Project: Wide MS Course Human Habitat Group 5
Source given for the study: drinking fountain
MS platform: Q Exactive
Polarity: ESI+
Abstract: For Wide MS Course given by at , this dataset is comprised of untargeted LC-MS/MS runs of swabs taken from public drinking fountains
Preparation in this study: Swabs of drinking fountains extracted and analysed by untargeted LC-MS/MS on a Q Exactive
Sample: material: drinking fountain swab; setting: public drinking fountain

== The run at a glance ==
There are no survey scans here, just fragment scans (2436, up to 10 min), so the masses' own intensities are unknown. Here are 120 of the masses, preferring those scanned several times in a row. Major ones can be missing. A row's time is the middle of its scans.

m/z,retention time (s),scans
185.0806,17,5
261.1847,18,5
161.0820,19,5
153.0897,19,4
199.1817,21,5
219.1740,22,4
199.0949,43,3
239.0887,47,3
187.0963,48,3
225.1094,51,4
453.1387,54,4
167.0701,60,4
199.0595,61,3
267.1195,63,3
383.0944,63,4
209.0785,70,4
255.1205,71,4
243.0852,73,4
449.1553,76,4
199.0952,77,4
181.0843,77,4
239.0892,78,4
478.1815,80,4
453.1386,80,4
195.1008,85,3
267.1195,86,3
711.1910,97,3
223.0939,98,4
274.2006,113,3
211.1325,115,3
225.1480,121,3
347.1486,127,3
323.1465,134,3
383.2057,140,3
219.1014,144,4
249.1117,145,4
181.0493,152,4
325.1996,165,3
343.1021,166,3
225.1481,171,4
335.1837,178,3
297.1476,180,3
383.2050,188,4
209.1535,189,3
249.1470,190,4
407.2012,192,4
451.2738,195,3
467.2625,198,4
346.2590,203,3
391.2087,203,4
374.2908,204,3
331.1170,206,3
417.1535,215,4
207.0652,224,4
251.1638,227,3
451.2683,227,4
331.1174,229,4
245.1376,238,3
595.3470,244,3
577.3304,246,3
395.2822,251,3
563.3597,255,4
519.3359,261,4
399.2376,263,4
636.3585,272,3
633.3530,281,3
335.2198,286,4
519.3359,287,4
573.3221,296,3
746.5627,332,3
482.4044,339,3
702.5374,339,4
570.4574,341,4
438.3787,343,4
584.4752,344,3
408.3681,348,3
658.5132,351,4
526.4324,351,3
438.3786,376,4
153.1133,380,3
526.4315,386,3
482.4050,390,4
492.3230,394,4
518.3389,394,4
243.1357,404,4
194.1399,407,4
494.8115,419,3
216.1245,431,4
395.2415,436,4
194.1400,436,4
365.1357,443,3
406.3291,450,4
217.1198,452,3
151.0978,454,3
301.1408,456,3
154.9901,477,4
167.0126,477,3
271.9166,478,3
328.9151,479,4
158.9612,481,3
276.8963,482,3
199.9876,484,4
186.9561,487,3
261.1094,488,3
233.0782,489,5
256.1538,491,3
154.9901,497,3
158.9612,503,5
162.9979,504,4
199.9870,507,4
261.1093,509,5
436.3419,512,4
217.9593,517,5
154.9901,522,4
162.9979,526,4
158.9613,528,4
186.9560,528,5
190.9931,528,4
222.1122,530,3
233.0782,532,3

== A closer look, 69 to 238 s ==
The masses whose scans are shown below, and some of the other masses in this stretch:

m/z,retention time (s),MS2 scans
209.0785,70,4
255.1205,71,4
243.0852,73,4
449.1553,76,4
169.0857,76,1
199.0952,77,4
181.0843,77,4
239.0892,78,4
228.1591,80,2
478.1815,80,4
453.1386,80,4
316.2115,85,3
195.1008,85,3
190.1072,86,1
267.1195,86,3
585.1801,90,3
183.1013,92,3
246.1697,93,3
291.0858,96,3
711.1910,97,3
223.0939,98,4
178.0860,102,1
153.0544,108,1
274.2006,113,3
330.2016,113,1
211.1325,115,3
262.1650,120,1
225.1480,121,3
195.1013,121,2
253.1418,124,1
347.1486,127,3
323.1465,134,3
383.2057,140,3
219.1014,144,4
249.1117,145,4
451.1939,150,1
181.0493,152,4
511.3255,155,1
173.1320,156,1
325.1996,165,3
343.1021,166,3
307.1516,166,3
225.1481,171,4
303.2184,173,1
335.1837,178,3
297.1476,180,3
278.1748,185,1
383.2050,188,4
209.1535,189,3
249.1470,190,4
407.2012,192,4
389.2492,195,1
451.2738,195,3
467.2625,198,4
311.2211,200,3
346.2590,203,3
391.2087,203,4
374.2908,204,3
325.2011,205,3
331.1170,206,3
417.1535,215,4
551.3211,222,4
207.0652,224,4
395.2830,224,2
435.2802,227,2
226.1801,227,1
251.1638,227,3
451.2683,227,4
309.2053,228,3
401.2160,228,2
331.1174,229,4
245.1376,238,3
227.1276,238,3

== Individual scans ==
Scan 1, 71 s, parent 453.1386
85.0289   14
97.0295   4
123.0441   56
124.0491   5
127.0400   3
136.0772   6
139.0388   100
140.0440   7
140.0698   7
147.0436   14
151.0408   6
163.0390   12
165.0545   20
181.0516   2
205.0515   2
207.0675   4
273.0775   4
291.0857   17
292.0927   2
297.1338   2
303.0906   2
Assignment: C21H25O11+; most likely C21H24O11 as [M+H]+. No structure assigned. (p = 0.98). Likely class: Flavonoids.
Candidates for C21H24O11 [M+H]+, with the chance of each:
- Catechin 7-O-glucopyranoside, OCC1OC(Oc2cc(O)c3c(c2)OC(c2ccc(O)c(O)c2)C(O)C3)C(O)C(O)C1O (0.50)
- Catechin-5-O-glucoside, OCC1OC(Oc2cc(O)cc3c2CC(O)C(c2ccc(O)c(O)c2)O3)C(O)C(O)C1O (0.17)
- Catechin 4'-O-glucopyranoside, OCC1OC(Oc2ccc(C3Oc4cc(O)cc(O)c4CC3O)cc2O)C(O)C(O)C1O (0.07)
- Catechin 3'-glucoside, OCC1OC(Oc2cc(C3Oc4cc(O)cc(O)c4CC3O)ccc2O)C(O)C(O)C1O (0.05)
- other (0.21)
Assigned peaks:
- 85.0289 = C4H5O2+
- 123.0441 = C7H7O2+
- 139.0388 = C7H7O3+
- 147.0436 = C9H7O2+
- 163.0390 = C9H7O3+
- 165.0545 = C9H9O3+
- 291.0857 = C15H15O6+ (loss of C6H10O5)

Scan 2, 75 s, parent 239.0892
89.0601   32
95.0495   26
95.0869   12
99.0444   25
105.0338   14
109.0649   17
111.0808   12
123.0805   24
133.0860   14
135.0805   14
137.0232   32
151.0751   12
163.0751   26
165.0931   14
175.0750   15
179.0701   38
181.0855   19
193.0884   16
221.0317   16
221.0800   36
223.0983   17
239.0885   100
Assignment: Ion formula C10H16NaO5+; adduct and structure open. Another ion of the same compound would help confirm this. (p = 0.97).
Assigned peaks:
- 89.0601 = C4H9O2+ (loss of C6H7NaO3)
- 95.0495 = C6H7O+ (loss of C4H9NaO4)
- 99.0444 = C5H7O2+ (loss of C5H9NaO3)
- 105.0338 = C7H5O+
- 109.0649 = C7H9O+ (loss of C3H7NaO4)
- 111.0808 = C7H11O+ (loss of C3H5NaO4)
- 137.0232 = C7H5O3+
- 151.0751 = C9H11O2+
- 163.0751 = C10H11O2+
- 179.0701 = C10H11O3+
- 181.0855 = C10H13O3+
- 239.0885 = precursor

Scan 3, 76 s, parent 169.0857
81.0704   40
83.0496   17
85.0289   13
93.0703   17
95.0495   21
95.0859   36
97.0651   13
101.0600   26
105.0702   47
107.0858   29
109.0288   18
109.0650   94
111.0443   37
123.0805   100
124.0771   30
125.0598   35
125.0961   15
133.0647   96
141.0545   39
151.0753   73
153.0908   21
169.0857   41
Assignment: Ion formula C9H13O3+; adduct and structure open. (p = 1.00).
Assigned peaks:
- 81.0704 = C6H9+ (loss of C3H4O3)
- 83.0496 = C5H7O+ (loss of C4H6O2)
- 85.0289 = C4H5O2+ (loss of C5H8O)
- 93.0703 = C7H9+ (loss of C2H4O3)
- 95.0495 = C6H7O+ (loss of C3H6O2)
- 95.0859 = C7H11+ (loss of C2H2O3)
- 97.0651 = C6H9O+ (loss of C3H4O2)
- 101.0600 = C5H9O2+ (loss of C4H4O)
- 105.0702 = C8H9+ (loss of CH2O2 + H2O)
- 107.0858 = C8H11+ (loss of CH2O3)
- 109.0288 = C6H5O2+ (loss of C3H8O)
- 109.0650 = C7H9O+ (loss of C2H4O2)
- 111.0443 = C6H7O2+ (loss of C3H6O)
- 125.0598 = C7H9O2+ (loss of C2H4O)
- 133.0647 = C9H9O+ (loss of 2 H2O)
- 141.0545 = C7H9O3+ (loss of C2H4)
- 151.0753 = C9H11O2+ (loss of H2O)
- 169.0857 = precursor

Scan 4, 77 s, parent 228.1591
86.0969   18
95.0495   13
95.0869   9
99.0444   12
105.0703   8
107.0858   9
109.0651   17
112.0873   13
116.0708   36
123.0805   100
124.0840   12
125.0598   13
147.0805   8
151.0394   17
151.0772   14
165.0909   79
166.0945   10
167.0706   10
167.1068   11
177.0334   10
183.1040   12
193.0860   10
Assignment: Ion formula C12H22NO3+; adduct and structure open. (p = 1.00).
Assigned peaks:
- 95.0495 = C6H7O+ (loss of C6H15NO2)
- 99.0444 = C5H7O2+ (loss of C7H15NO)
- 105.0703 = C8H9+
- 107.0858 = C8H11+ (loss of C4H11NO3)
- 109.0651 = C7H9O+ (loss of C5H13NO2)
- 125.0598 = C7H9O2+ (loss of C5H13NO)
- 147.0805 = C10H11O+
- 165.0909 = C10H13O2+
- 167.1068 = C10H15O2+ (loss of C2H7NO)

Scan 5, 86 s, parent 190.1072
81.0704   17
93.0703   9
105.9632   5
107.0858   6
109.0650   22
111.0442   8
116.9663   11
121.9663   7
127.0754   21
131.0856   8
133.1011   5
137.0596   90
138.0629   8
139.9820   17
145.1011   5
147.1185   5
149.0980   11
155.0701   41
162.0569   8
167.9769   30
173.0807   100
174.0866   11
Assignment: C8H16NO4+; most likely C8H12O4 as [M+NH4]+. No structure assigned. (p = 0.97).
Assigned peaks:
- 81.0704 = C6H9+ (loss of C2H7NO4)
- 93.0703 = C7H9+
- 109.0650 = C7H9O+
- 111.0442 = C6H7O2+
- 127.0754 = C7H11O2+ (loss of CH5NO2)
- 137.0596 = C8H9O2+ (loss of 2 H2O + NH3)
- 155.0701 = C8H11O3+ (loss of H2O + NH3)
- 173.0807 = C8H13O4+ (loss of NH3)

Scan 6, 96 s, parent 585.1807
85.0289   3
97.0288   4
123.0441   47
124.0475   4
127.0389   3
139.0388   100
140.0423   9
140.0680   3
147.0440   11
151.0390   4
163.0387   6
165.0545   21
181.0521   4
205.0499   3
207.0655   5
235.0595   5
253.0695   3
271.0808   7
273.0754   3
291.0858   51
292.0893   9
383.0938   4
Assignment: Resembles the [M+H]+ spectrum of Catechin 3-O-glucose (OCC1OC(OC2Cc3c(O)cc(O)cc3OC2c2ccc(O)c(O)c2)C(O)C(O)C1O, m/z 453.1391); the precursor differs by +C5H8O4. So [M+H]+ of C26H32O15.
Assigned peaks:
- 85.0289 = C4H5O2+
- 97.0288 = C5H5O2+
- 123.0441 = C7H7O2+
- 127.0389 = C6H7O3+
- 139.0388 = C7H7O3+
- 147.0440 = C9H7O2+
- 151.0390 = C8H7O3+
- 163.0387 = C9H7O3+
- 165.0545 = C9H9O3+
- 205.0499 = C11H9O4+
- 207.0655 = C11H11O4+
- 235.0595 = C12H11O5+
- 271.0808 = C12H15O7+
- 273.0754 = C15H13O5+
- 291.0858 = C15H15O6+

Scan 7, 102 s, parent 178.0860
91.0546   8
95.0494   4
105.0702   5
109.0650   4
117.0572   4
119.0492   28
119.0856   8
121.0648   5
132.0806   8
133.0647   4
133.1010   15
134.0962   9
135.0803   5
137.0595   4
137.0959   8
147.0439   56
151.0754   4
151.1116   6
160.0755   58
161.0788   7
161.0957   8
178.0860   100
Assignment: C10H12NO2+; most likely C10H11NO2 as [M+H]+. No structure assigned. (p = 0.86).
Assigned peaks:
- 91.0546 = C7H7+ (loss of C3H5NO2)
- 95.0494 = C6H7O+ (loss of C4H5NO)
- 105.0702 = C8H9+ (loss of C2H3NO2)
- 109.0650 = C7H9O+ (loss of C3H3NO)
- 119.0492 = C8H7O+ (loss of C2H5NO)
- 119.0856 = C9H11+ (loss of CHNO2)
- 121.0648 = C8H9O+ (loss of C2H3NO)
- 132.0806 = C9H10N+ (loss of CH2O2)
- 133.0647 = C9H9O+ (loss of CH3NO)
- 134.0962 = C9H12N+ (loss of CO2)
- 137.0595 = C8H9O2+ (loss of C2H3N)
- 147.0439 = C9H7O2+ (loss of CH5N)
- 151.0754 = C9H11O2+ (loss of HCN)
- 160.0755 = C10H10NO+ (loss of H2O)
- 178.0860 = precursor

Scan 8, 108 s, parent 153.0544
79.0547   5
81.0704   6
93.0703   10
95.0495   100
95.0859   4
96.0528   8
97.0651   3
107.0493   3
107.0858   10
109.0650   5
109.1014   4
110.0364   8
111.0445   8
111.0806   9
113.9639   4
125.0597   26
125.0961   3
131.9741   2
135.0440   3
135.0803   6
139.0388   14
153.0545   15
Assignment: Ion formula C8H9O3+; adduct and structure open. May be an in-source fragment. (p = 1.00).
Assigned peaks:
- 79.0547 = C6H7+ (loss of C2H2O3)
- 81.0704 = C6H9+ (loss of C2O3)
- 95.0495 = C6H7O+ (loss of C2H2O2)
- 109.0650 = C7H9O+ (loss of CO2)
- 111.0445 = C6H7O2+ (loss of C2H2O)
- 125.0597 = C7H9O2+ (loss of CO)
- 139.0388 = C7H7O3+ (loss of CH2)
- 153.0545 = precursor

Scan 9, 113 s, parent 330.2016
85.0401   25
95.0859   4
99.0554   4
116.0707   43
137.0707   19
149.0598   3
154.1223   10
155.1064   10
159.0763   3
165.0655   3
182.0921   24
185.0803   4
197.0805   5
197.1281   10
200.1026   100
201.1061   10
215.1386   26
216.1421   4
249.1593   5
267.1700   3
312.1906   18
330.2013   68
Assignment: Formula only (level 4): C15H27N3O5, [M+H]+.
Assigned peaks:
- 85.0401 = C3H5N2O+
- 95.0859 = C7H11+
- 99.0554 = C4H7N2O+
- 116.0707 = C5H10NO2+
- 137.0707 = C7H9N2O+ (loss of C8H19NO4)
- 154.1223 = C9H16NO+ (loss of C6H12N2O4)
- 155.1064 = C9H15O2+ (loss of C6H13N3O3)
- 182.0921 = C8H12N3O2+ (loss of C7H16O3)
- 197.0805 = C10H13O4+ (loss of C5H15N3O)
- 197.1281 = C10H17N2O2+ (loss of C5H11NO3)
- 200.1026 = C8H14N3O3+ (loss of C7H14O2)
- 215.1386 = C10H19N2O3+ (loss of C5H9NO2)
- 249.1593 = C14H21N2O2+
- 312.1906 = C15H26N3O4+ (loss of H2O)
- 330.2013 = precursor

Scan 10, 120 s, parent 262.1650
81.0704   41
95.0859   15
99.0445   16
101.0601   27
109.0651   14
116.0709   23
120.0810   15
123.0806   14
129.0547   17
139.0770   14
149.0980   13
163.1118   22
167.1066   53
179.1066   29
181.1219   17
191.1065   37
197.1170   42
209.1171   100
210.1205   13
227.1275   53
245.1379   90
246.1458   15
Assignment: Ion formula C12H24NO5+; adduct and structure open. (p = 1.00).
Assigned peaks:
- 81.0704 = C6H9+ (loss of C6H15NO5)
- 95.0859 = C7H11+ (loss of C5H13NO5)
- 99.0445 = C5H7O2+ (loss of C7H17NO3)
- 101.0601 = C5H9O2+ (loss of C7H15NO3)
- 109.0651 = C7H9O+
- 129.0547 = C6H9O3+ (loss of C6H15NO2)
- 163.1118 = C11H15O+
- 167.1066 = C10H15O2+
- 179.1066 = C11H15O2+
- 181.1219 = C11H17O2+
- 191.1065 = C12H15O2+
- 197.1170 = C11H17O3+
- 209.1171 = C12H17O3+ (loss of 2 H2O + NH3)
- 227.1275 = C12H19O4+ (loss of H2O + NH3)
- 245.1379 = C12H21O5+ (loss of NH3)

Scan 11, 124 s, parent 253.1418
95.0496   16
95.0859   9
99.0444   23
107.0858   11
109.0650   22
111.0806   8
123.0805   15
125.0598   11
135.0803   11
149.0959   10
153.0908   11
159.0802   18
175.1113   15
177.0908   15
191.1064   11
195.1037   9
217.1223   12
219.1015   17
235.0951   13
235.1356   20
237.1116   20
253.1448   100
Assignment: Ion formula C14H21O4+; adduct and structure open. Another ion of the same compound would help confirm this. (p = 0.94).
Assigned peaks:
- 95.0496 = C6H7O+ (loss of C8H14O3)
- 95.0859 = C7H11+ (loss of C7H10O4)
- 99.0444 = C5H7O2+ (loss of C9H14O2)
- 107.0858 = C8H11+ (loss of C6H10O4)
- 109.0650 = C7H9O+ (loss of C7H12O3)
- 111.0806 = C7H11O+ (loss of C7H10O3)
- 125.0598 = C7H9O2+ (loss of C7H12O2)
- 159.0802 = C11H11O+
- 175.1113 = C12H15O+ (loss of C2H6O3)
- 177.0908 = C11H13O2+ (loss of C3H8O2)
- 191.1064 = C12H15O2+ (loss of C2H6O2)
- 217.1223 = C14H17O2+ (loss of 2 H2O)
- 219.1015 = C13H15O3+
- 237.1116 = C13H17O4+ (loss of CH4)
- 253.1448 = precursor

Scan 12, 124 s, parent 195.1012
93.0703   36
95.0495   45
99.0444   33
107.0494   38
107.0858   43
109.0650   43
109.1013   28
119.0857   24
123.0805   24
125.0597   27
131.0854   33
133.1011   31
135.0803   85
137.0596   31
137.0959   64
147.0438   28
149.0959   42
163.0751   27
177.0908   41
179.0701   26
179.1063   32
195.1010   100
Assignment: Ion formula C11H15O3+; adduct and structure open. (p = 1.00).
Assigned peaks:
- 93.0703 = C7H9+ (loss of C4H6O3)
- 95.0495 = C6H7O+ (loss of C5H8O2)
- 99.0444 = C5H7O2+ (loss of C6H8O)
- 107.0494 = C7H7O+ (loss of C4H8O2)
- 107.0858 = C8H11+ (loss of C3H4O3)
- 109.0650 = C7H9O+ (loss of C4H6O2)
- 109.1013 = C8H13+ (loss of C3H2O3)
- 119.0857 = C9H11+ (loss of C2H4O3)
- 125.0597 = C7H9O2+ (loss of C4H6O)
- 131.0854 = C10H11+ (loss of CH2O2 + H2O)
- 137.0596 = C8H9O2+ (loss of C3H6O)
- 137.0959 = C9H13O+ (loss of C2H2O2)
- 147.0438 = C9H7O2+
- 163.0751 = C10H11O2+ (loss of CH4O)
- 177.0908 = C11H13O2+ (loss of H2O)
- 179.0701 = C10H11O3+ (loss of CH4)
- 195.1010 = precursor

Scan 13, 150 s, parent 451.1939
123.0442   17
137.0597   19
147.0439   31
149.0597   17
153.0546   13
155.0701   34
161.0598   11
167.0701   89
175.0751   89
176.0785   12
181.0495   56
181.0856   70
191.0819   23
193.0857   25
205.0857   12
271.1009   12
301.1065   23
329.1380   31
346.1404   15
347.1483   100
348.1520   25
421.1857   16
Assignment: C23H31O9+; most likely C23H30O9 as [M+H]+. No structure assigned. (p = 0.93).
Assigned peaks:
- 123.0442 = C7H7O2+
- 137.0597 = C8H9O2+
- 147.0439 = C9H7O2+
- 149.0597 = C9H9O2+
- 153.0546 = C8H9O3+
- 155.0701 = C8H11O3+
- 161.0598 = C10H9O2+
- 167.0701 = C9H11O3+
- 175.0751 = C11H11O2+
- 181.0495 = C9H9O4+
- 181.0856 = C10H13O3+
- 193.0857 = C11H13O3+
- 205.0857 = C12H13O3+
- 301.1065 = C17H17O5+ (loss of C6H14O4)
- 329.1380 = C19H21O5+ (loss of C4H10O4)
- 346.1404 = C19H22O6+•
- 347.1483 = C19H23O6+ (loss of C4H8O3)
- 421.1857 = C22H29O8+ (loss of CH2O)

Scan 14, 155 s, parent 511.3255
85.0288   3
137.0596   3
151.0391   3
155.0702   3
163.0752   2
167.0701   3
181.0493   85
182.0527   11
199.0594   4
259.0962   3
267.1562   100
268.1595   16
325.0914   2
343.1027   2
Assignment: Ion formula C26H48NaO8+; adduct and structure open. (p = 0.98).
Assigned peaks:
- 181.0493 = C9H9O4+
- 267.1562 = C13H24NaO4+

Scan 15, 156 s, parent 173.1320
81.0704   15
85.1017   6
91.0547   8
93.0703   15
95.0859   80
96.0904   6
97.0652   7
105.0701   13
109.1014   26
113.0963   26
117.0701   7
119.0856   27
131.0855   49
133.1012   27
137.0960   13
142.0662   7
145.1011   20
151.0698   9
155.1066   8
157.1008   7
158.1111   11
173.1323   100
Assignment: Ion formula C13H17+; adduct and structure open. (p = 0.99).
Assigned peaks:
- 81.0704 = C6H9+ (loss of C7H8)
- 85.1017 = C6H13+ (loss of C7H4)
- 91.0547 = C7H7+ (loss of C6H10)
- 93.0703 = C7H9+ (loss of C6H8)
- 95.0859 = C7H11+ (loss of C6H6)
- 105.0701 = C8H9+ (loss of C5H8)
- 109.1014 = C8H13+ (loss of C5H4)
- 117.0701 = C9H9+ (loss of C4H8)
- 119.0856 = C9H11+ (loss of C4H6)
- 131.0855 = C10H11+ (loss of C3H6)
- 145.1011 = C11H13+ (loss of C2H4)
- 157.1008 = C12H13+ (loss of CH4)
- 173.1323 = precursor

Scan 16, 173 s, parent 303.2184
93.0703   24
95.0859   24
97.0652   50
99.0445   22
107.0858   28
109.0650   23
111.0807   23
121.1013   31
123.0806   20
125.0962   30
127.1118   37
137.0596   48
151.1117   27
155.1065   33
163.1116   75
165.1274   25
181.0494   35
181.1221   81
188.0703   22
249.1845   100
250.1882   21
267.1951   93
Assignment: Small ions: 111.0807 C7H11O+, 99.0445 C5H7O2+, 97.0652 C6H9O+, 95.0859 C7H11+, 93.0703 C7H9+.

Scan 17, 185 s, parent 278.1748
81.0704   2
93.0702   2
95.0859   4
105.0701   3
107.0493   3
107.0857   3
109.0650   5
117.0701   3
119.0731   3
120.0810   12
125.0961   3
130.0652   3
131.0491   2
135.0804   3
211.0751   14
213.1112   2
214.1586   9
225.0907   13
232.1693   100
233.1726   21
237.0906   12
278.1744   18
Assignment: C16H24NO3+; most likely C16H23NO3 as [M+H]+. No structure assigned. (p = 0.99). Likely class: Carboxylic acids and derivatives.
Assigned peaks:
- 109.0650 = C7H9O+ (loss of C9H15NO2)
- 120.0810 = C8H10N+ (loss of C8H14O3)
- 214.1586 = C15H20N+ (loss of CH2O2 + H2O)
- 232.1693 = C15H22NO+ (loss of CH2O2)
- 278.1744 = precursor

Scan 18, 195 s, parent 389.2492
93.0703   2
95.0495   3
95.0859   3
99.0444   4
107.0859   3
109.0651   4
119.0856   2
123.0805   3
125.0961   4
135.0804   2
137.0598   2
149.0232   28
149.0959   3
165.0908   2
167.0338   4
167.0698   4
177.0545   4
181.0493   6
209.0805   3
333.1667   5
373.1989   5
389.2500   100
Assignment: Small ions: 119.0856 C9H11+, 109.0651 C7H9O+, 107.0859 C8H11+, 99.0444 C5H7O2+, 95.0859 C7H11+, 95.0495 C6H7O+, 93.0703 C7H9+.

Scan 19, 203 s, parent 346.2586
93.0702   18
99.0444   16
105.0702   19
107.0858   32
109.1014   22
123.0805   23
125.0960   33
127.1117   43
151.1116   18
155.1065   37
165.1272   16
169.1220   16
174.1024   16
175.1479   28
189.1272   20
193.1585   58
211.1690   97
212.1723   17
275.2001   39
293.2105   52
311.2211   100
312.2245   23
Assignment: C18H36NO5+; most likely C18H32O5 as [M+NH4]+. No structure assigned. (p = 0.91).
Assigned peaks:
- 93.0702 = C7H9+
- 99.0444 = C5H7O2+
- 105.0702 = C8H9+
- 107.0858 = C8H11+
- 109.1014 = C8H13+
- 127.1117 = C8H15O+
- 151.1116 = C10H15O+
- 155.1065 = C9H15O2+ (loss of C9H21NO3)
- 165.1272 = C11H17O+
- 169.1220 = C10H17O2+ (loss of C8H19NO3)
- 175.1479 = C13H19+
- 189.1272 = C13H17O+
- 211.1690 = C13H23O2+ (loss of C5H13NO3)
- 275.2001 = C18H27O2+
- 293.2105 = C18H29O3+ (loss of 2 H2O + NH3)
- 311.2211 = C18H31O4+ (loss of H2O + NH3)

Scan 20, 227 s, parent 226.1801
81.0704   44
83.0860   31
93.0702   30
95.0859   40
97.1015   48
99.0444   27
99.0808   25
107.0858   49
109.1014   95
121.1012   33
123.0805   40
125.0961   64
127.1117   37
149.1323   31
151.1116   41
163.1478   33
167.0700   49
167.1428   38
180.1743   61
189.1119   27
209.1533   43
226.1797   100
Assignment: Ion formula C13H24NO2+; adduct and structure open. (p = 0.96).
Assigned peaks:
- 81.0704 = C6H9+ (loss of C7H15NO2)
- 83.0860 = C6H11+ (loss of C7H13NO2)
- 93.0702 = C7H9+ (loss of C6H15NO2)
- 95.0859 = C7H11+ (loss of C6H13NO2)
- 97.1015 = C7H13+ (loss of C6H11NO2)
- 99.0444 = C5H7O2+ (loss of C8H17N)
- 99.0808 = C6H11O+ (loss of C7H13NO)
- 107.0858 = C8H11+ (loss of C5H13NO2)
- 109.1014 = C8H13+ (loss of C5H11NO2)
- 127.1117 = C8H15O+ (loss of C5H9NO)
- 149.1323 = C11H17+ (loss of C2H7NO2)
- 151.1116 = C10H15O+ (loss of C3H9NO)
- 163.1478 = C12H19+ (loss of CH5NO2)
- 167.1428 = C11H19O+ (loss of C2H5NO)
- 180.1743 = C12H22N+ (loss of CH2O2)
- 209.1533 = C13H21O2+ (loss of NH3)
- 226.1797 = precursor

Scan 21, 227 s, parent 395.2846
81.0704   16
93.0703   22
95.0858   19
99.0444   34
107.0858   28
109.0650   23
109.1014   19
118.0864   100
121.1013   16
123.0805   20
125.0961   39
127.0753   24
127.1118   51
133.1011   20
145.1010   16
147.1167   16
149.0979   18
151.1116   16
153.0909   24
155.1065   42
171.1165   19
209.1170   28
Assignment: Small ions: 171.1165 C13H15+, 147.1167 C11H15+, 145.1010 C11H13+, 118.0864 C5H12NO2+, 109.1014 C8H13+, 109.0650 C7H9O+, 107.0858 C8H11+, 99.0444 C5H7O2+, 95.0858 C7H11+, 93.0703 C7H9+, 81.0704 C6H9+.

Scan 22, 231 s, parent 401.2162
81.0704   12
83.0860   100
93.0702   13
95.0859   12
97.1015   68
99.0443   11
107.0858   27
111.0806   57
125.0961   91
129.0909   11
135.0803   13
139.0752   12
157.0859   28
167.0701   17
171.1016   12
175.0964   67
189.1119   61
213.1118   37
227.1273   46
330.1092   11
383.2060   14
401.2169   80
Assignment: Ion formula probably C20H33O8+. A better scan would help confirm this. (p = 0.79).
Assigned peaks:
- 81.0704 = C6H9+
- 83.0860 = C6H11+
- 93.0702 = C7H9+
- 95.0859 = C7H11+
- 97.1015 = C7H13+
- 99.0443 = C5H7O2+
- 107.0858 = C8H11+
- 111.0806 = C7H11O+
- 129.0909 = C7H13O2+
- 139.0752 = C8H11O2+
- 157.0859 = C8H13O3+
- 167.0701 = C9H11O3+
- 171.1016 = C9H15O3+
- 175.0964 = C8H15O4+
- 189.1119 = C9H17O4+
- 213.1118 = C11H17O4+ (loss of C9H16O4)
- 227.1273 = C12H19O4+ (loss of C8H14O4)
- 383.2060 = C20H31O7+ (loss of H2O)
- 401.2169 = precursor

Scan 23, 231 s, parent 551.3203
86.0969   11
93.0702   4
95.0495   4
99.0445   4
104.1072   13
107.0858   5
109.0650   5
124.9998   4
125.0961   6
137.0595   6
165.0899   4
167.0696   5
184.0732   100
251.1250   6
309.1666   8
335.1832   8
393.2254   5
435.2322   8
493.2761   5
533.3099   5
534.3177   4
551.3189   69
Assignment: Small ions: 104.1072 C5H14NO+, 86.0969 C5H12N+.

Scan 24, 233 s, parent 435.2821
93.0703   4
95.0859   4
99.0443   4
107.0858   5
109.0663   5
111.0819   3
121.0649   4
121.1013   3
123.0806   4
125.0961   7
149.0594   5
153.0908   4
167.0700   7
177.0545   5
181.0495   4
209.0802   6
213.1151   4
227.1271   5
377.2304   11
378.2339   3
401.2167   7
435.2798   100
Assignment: Small ions: 107.0858 C8H11+, 99.0443 C5H7O2+, 95.0859 C7H11+, 93.0703 C7H9+.

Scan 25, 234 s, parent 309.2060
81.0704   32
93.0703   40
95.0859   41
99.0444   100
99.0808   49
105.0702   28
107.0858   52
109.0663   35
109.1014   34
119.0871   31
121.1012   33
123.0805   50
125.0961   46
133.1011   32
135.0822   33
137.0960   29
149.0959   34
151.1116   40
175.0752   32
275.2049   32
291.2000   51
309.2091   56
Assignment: Small ions: 109.1014 C8H13+, 107.0858 C8H11+, 105.0702 C8H9+, 99.0808 C6H11O+, 99.0444 C5H7O2+, 95.0859 C7H11+, 93.0703 C7H9+, 81.0704 C6H9+.

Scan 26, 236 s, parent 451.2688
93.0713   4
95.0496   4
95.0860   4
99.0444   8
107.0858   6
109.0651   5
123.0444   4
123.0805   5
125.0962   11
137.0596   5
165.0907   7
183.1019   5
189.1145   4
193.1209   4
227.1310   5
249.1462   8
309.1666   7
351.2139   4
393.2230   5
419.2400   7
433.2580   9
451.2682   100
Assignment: Losses from the precursor: H2O to 433.2580. Small ions: 123.0444 C7H7O2+, 109.0651 C7H9O+, 107.0858 C8H11+, 99.0444 C5H7O2+, 95.0860 C7H11+, 95.0496 C6H7O+.

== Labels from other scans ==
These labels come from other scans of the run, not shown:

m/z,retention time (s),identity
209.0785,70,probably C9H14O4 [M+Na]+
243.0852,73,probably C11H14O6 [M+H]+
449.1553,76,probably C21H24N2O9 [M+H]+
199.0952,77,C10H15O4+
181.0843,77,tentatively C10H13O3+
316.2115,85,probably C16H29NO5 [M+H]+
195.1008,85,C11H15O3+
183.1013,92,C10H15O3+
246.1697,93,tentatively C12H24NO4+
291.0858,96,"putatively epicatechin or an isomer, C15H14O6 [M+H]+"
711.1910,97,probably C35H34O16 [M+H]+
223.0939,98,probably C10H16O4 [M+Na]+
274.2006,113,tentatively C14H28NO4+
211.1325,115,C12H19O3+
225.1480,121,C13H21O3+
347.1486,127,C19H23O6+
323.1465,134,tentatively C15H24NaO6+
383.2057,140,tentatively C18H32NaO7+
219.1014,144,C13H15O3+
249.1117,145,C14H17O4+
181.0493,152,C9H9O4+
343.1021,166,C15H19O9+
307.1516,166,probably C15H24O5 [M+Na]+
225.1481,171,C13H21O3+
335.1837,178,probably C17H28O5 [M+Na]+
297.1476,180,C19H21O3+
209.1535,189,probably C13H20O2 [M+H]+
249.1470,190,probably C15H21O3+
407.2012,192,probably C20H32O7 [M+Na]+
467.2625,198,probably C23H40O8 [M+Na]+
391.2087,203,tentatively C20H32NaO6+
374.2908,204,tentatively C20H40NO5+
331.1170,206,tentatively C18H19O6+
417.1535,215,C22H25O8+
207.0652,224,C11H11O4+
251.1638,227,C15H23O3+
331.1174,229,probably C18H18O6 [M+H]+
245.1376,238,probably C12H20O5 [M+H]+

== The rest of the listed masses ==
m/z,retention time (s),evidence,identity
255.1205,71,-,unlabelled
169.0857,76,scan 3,C9H13O3+
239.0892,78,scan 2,probably C10H16NaO5+
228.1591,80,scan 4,C12H22NO3+
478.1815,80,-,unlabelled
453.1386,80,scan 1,probably C21H24O11 [M+H]+
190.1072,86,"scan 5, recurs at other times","probably C8H12O4 [M+NH4]+ (perhaps background, or a peak's tail)"
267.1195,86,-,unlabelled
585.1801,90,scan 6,probably C26H32O15 [M+H]+
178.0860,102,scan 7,probably C10H11NO2 [M+H]+
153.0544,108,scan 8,C8H9O3+
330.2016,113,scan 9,probably C15H27N3O5 [M+H]+
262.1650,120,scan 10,C12H24NO5+
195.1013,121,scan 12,C11H15O3+
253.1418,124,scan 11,probably C14H21O4+
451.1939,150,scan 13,probably C23H30O9 [M+H]+
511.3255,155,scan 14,C26H48NaO8+
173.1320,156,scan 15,C13H17+
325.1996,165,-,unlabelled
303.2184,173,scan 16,unlabelled
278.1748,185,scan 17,probably C16H23NO3 [M+H]+
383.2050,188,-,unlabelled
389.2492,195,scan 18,unlabelled
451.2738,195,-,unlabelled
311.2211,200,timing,probably [M+H-H2O]+ of the molecule that gives 346.2590 (C18H32O5)
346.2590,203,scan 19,probably C18H32O5 [M+NH4]+
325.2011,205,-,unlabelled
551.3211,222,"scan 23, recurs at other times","unlabelled (perhaps background, or a peak's tail)"
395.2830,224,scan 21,unlabelled
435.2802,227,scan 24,unlabelled
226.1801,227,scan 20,C13H24NO2+
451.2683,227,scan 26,unlabelled
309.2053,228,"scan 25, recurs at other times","unlabelled (perhaps background, or a peak's tail)"
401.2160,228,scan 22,tentatively C20H33O8+
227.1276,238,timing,probably [M+H-H2O]+ of the molecule that gives 245.1376 (C12H20O5)

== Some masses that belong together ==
- At 203 s, 2 masses probably come from one molecule, C18H32O5: 346.2590 [M+NH4]+ and 311.2211 [M+H-H2O]+.
- At 238 s, 2 masses probably come from one molecule, C12H20O5: 245.1376 [M+H]+ and 227.1276 [M+H-H2O]+.